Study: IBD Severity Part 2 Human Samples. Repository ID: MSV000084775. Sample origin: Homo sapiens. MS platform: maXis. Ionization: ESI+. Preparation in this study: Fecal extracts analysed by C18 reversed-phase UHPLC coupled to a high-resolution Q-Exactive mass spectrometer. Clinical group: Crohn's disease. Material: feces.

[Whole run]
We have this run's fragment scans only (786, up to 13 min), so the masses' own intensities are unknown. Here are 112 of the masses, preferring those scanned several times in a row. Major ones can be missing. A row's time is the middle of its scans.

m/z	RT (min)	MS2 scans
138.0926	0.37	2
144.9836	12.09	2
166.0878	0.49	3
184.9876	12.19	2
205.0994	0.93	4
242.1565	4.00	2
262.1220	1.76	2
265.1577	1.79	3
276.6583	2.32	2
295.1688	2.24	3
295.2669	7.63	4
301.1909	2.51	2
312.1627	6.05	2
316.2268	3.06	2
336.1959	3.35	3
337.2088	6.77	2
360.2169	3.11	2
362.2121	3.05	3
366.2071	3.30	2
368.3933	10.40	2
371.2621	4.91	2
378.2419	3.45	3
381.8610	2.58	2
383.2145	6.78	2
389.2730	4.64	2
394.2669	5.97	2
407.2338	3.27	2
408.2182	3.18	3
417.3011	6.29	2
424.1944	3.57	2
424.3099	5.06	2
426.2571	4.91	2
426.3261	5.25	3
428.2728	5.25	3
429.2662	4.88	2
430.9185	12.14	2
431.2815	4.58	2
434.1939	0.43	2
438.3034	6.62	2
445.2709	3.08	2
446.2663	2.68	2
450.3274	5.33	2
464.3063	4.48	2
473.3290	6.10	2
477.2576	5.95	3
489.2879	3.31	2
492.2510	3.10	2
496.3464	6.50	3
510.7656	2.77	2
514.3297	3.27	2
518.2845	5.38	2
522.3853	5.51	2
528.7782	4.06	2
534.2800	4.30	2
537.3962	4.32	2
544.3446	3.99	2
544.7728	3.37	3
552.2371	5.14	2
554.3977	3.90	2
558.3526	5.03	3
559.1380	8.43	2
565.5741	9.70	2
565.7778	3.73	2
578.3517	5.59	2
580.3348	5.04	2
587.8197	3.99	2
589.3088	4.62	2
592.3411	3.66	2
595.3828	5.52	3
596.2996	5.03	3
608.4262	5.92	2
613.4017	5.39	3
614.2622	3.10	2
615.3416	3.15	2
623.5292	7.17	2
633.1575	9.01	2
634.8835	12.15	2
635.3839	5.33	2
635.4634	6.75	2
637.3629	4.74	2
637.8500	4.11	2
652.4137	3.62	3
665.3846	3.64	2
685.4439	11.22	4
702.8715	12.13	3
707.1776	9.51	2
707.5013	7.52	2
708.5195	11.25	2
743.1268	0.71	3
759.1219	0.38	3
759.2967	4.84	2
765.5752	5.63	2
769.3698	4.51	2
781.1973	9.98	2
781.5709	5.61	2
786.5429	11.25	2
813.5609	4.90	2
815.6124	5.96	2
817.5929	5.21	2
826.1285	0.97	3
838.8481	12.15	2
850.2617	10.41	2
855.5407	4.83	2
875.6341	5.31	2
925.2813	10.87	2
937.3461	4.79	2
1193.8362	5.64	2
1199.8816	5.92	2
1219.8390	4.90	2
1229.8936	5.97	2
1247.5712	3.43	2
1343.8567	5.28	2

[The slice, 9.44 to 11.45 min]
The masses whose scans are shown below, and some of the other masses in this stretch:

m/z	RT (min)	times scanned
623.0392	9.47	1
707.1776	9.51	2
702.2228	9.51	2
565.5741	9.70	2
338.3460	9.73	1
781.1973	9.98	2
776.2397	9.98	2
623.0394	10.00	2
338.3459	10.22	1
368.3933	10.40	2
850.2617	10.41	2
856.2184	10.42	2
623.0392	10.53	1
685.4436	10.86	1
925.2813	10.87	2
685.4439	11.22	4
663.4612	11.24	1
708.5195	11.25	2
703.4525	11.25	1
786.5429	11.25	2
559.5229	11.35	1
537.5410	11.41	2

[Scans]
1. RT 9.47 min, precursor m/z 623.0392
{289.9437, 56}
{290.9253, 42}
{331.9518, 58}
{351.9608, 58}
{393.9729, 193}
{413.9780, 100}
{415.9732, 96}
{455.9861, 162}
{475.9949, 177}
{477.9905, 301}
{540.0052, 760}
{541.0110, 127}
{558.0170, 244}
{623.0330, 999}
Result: Reads as inorganic or metal-containing ion. A better scan would help confirm this.

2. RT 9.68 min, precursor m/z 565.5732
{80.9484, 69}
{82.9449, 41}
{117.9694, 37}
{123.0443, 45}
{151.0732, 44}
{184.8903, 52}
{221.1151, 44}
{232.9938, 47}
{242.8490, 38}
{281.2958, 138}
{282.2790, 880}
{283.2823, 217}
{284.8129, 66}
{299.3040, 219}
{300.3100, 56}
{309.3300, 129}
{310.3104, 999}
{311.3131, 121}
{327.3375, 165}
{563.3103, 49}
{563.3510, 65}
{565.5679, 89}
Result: Likely N-[2-(hexadecanoylamino)ethyl]octadecanamide, CCCCCCCCCCCCCCCCCC(=O)NCCNC(=O)CCCCCCCCCCCCCCC or a close isomer (C36H72N2O2, [M+H]+).
Annotated peaks:
  123.0443 C7H7O2+
  151.0732 C9H11O2+
  281.2958 C18H37N2+
  282.2790 C18H36NO+
  299.3040 C18H39N2O+
  310.3104 C20H40NO+
  327.3375 C20H43N2O+
  565.5679 C36H73N2O2+ precursor

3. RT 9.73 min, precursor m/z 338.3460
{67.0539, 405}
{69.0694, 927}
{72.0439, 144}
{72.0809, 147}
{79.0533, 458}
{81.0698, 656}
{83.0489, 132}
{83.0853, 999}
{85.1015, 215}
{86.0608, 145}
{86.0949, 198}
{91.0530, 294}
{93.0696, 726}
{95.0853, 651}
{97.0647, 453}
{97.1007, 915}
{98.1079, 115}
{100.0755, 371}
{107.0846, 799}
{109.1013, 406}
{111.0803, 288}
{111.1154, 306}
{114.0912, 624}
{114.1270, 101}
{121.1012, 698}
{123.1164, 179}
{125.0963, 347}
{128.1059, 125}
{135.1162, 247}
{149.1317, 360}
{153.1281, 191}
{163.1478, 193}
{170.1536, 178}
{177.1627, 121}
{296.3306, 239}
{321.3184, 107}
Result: C22H44NO+; most likely C22H43NO as [M+H]+. No structure assigned.
Annotated peaks:
  67.0539 C5H7+
  69.0694 C5H9+
  72.0439 C3H6NO+
  72.0809 C4H10N+
  79.0533 C6H7+
  81.0698 C6H9+
  83.0489 C5H7O+
  83.0853 C6H11+
  85.1015 C6H13+
  86.0608 C4H8NO+
  86.0949 C5H12N+
  91.0530 C7H7+
  93.0696 C7H9+
  95.0853 C7H11+
  97.0647 C6H9O+
  97.1007 C7H13+
  100.0755 C5H10NO+
  107.0846 C8H11+
  109.1013 C8H13+
  111.0803 C7H11O+
  111.1154 C8H15+
  114.0912 C6H12NO+
  114.1270 C7H16N+
  121.1012 C9H13+
  123.1164 C9H15+
  125.0963 C8H13O+
  128.1059 C7H14NO+
  135.1162 C10H15+
  149.1317 C11H17+
  153.1281 C10H17O+ (C12H27N lost)
  163.1478 C12H19+
  170.1536 C10H20NO+ (C12H24 lost)
  177.1627 C13H21+
  296.3306 C20H42N+ (C2H2O lost)

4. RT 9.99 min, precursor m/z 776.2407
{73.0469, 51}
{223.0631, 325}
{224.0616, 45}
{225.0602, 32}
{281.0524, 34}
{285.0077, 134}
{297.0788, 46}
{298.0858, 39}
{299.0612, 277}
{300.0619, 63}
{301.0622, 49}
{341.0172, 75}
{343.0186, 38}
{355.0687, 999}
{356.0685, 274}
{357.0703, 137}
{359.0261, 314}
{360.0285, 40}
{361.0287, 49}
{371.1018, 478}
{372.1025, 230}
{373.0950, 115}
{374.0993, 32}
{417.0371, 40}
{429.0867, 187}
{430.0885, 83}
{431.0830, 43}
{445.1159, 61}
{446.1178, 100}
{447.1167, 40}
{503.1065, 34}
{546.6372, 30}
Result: Reads as siloxane background ion.

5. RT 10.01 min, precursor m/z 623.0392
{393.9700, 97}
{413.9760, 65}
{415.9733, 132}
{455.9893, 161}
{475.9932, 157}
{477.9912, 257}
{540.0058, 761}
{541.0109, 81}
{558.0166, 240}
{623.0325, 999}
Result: Reads as inorganic or metal-containing ion. A better scan would help confirm this.

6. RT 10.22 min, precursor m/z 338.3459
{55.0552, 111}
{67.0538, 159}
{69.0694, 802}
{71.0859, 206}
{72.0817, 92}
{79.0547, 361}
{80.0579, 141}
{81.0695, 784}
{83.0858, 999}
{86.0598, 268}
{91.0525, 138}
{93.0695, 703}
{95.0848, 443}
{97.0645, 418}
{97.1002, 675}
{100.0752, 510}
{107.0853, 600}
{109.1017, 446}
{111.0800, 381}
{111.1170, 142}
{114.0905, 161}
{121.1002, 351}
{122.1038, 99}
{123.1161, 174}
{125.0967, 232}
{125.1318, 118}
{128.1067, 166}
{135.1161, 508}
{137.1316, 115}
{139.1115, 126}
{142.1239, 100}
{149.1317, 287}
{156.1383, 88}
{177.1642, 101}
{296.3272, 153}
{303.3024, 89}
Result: C22H44NO+; most likely C22H43NO as [M+H]+. No structure assigned. A better scan would help confirm this.
Annotated peaks:
  55.0552 C4H7+
  67.0538 C5H7+
  69.0694 C5H9+
  71.0859 C5H11+
  72.0817 C4H10N+
  79.0547 C6H7+
  81.0695 C6H9+
  83.0858 C6H11+
  86.0598 C4H8NO+
  91.0525 C7H7+
  93.0695 C7H9+
  95.0848 C7H11+
  97.0645 C6H9O+
  97.1002 C7H13+
  100.0752 C5H10NO+
  107.0853 C8H11+
  109.1017 C8H13+
  111.0800 C7H11O+
  111.1170 C8H15+
  114.0905 C6H12NO+
  121.1002 C9H13+
  123.1161 C9H15+
  125.0967 C8H13O+
  125.1318 C9H17+
  128.1067 C7H14NO+
  135.1161 C10H15+
  137.1316 C10H17+
  139.1115 C9H15O+ (C13H29N lost)
  149.1317 C11H17+
  156.1383 C9H18NO+ (C13H26 lost)
  177.1642 C13H21+
  296.3272 C20H42N+ (C2H2O lost)
  303.3024 C22H39+ (H2O + NH3 lost)

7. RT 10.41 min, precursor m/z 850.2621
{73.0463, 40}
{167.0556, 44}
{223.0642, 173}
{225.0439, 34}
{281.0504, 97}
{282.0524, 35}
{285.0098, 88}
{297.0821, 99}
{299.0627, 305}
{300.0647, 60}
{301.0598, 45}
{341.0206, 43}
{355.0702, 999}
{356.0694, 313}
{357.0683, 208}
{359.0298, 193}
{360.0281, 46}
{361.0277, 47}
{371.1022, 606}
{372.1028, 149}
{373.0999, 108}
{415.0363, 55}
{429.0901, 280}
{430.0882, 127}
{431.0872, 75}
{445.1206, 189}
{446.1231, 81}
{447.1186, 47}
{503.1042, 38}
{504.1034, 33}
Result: Reads as siloxane background ion.

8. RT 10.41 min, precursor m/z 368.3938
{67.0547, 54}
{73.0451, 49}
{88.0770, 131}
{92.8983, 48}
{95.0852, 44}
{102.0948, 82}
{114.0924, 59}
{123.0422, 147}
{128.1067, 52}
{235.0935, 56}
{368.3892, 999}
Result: Ion formula probably C24H50NO+. A better scan would help confirm this.

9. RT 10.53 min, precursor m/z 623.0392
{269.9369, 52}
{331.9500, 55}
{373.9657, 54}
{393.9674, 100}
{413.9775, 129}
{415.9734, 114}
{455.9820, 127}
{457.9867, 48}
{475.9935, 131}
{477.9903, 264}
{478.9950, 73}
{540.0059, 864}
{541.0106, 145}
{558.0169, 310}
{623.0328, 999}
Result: Reads as inorganic or metal-containing ion. A better scan would help confirm this.

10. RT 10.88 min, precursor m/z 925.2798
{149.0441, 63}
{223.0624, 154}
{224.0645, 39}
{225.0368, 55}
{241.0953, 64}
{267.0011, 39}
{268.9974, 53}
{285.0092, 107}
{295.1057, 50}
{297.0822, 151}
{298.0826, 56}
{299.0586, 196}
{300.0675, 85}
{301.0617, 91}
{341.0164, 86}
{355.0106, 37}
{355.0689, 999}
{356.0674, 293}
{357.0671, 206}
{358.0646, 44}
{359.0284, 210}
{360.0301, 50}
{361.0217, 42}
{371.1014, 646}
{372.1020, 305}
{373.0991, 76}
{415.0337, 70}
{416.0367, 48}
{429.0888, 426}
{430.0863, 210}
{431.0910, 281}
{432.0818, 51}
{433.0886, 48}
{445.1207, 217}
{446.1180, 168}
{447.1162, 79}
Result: Reads as siloxane background ion.

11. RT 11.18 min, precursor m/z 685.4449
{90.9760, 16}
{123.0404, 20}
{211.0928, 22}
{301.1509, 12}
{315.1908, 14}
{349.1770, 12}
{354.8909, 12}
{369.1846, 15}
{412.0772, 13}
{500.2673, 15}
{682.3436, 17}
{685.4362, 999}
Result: Ion formula probably C42H63NaO4P+. This ion alone may not settle the call.

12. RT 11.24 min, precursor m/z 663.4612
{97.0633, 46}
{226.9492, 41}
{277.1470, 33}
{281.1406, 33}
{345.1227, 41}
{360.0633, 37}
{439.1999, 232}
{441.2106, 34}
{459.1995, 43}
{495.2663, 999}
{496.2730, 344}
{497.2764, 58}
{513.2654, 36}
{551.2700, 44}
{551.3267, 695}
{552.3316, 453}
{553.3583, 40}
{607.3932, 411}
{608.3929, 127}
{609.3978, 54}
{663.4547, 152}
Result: Likely Tris(2,4-di-tert-butylphenyl)phosphate, CC(C)(C)c1ccc(OP(=O)(Oc2ccc(C(C)(C)C)cc2C(C)(C)C)Oc2ccc(C(C)(C)C)cc2C(C)(C)C)c(C(C)(C)C)c1 (C42H63O4P, [M+H]+). Class: Organic phosphoric acids and derivatives.
Chance of each structure for C42H63O4P [M+H]+:
  Tris(2,4-di-tert-butylphenyl)phosphate, CC(C)(C)c1ccc(OP(=O)(Oc2ccc(C(C)(C)C)cc2C(C)(C)C)Oc2ccc(C(C)(C)C)cc2C(C)(C)C)c(C(C)(C)C)c1: 0.82
  none of these: 0.18
Annotated peaks:
  97.0633 C6H9O+
  439.1999 C26H32O4P+
  495.2663 C30H40O4P+ (C12H24 lost)
  551.3267 C34H48O4P+ (C8H16 lost)
  607.3932 C38H56O4P+ (C4H8 lost)
  663.4547 C42H64O4P+ precursor

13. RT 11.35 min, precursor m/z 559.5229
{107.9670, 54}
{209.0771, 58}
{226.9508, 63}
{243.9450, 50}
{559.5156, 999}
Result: Reads as inorganic or metal-containing ion. A better scan would help confirm this.

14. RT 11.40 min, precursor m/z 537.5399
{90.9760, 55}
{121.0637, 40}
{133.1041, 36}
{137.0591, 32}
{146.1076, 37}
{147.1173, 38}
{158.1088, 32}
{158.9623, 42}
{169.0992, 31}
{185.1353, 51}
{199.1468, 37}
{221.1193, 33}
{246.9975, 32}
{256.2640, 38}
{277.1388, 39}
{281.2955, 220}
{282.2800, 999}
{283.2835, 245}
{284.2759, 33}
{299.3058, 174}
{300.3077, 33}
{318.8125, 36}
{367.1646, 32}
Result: [M+H]+ of C34H68N2O2; a weak lead is N-[2-(hexadecanoylamino)ethyl]hexadecanamide, CCCCCCCCCCCCCCCC(=O)NCCNC(=O)CCCCCCCCCCCCCCC or something close to it. Class: Fatty Acyls.
Annotated peaks:
  121.0637 C8H9O+
  281.2955 C18H37N2+
  282.2800 C18H36NO+
  299.3058 C18H39N2O+

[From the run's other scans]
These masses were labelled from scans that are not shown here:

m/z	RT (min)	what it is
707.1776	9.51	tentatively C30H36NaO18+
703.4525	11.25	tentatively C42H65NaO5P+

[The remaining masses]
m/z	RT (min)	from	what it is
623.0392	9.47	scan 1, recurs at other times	probably an inorganic or metal-containing ion (perhaps background, or a peak's tail)
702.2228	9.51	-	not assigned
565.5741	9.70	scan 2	likely N-[2-(hexadecanoylamino)ethyl]octadecanamide or an isomer, C36H72N2O2 [M+H]+, usually a lab contaminant
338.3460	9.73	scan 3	probably C22H43NO [M+H]+
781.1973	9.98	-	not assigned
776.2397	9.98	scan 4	probably a siloxane background ion
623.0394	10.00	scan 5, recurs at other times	probably an inorganic or metal-containing ion (perhaps background, or a peak's tail)
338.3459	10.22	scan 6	probably C22H43NO [M+H]+
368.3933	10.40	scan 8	tentatively C24H50NO+
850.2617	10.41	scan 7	probably a siloxane background ion
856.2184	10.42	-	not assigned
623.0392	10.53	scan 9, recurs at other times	probably an inorganic or metal-containing ion (perhaps background, or a peak's tail)
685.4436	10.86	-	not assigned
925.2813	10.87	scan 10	probably a siloxane background ion
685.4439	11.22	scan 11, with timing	probably [M+Na]+ of the molecule that gives 663.4612 (likely Tris(2,4-di-tert-butylphenyl)phosphate), usually a lab contaminant
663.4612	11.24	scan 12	likely Tris(2,4-di-tert-butylphenyl)phosphate, C42H63O4P [M+H]+, usually a lab contaminant
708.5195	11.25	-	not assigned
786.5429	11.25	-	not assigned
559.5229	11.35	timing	probably [M+Na]+ of the molecule that gives 537.5410 (tentatively N-[2-(hexadecanoylamino)ethyl]hexadecanamide or an isomer), usually a lab contaminant
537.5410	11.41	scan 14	tentatively N-[2-(hexadecanoylamino)ethyl]hexadecanamide or an isomer, C34H68N2O2 [M+H]+, usually a lab contaminant

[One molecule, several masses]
- At 11.24 min, 2 masses probably come from one molecule, likely Tris(2,4-di-tert-butylphenyl)phosphate (C42H63O4P), usually a lab contaminant: 663.4612 [M+H]+ and 685.4439 [M+Na]+.
- At 11.41 min, 2 masses probably come from one molecule, tentatively N-[2-(hexadecanoylamino)ethyl]hexadecanamide or an isomer (C34H68N2O2), usually a lab contaminant: 537.5410 [M+H]+ and 559.5229 [M+Na]+.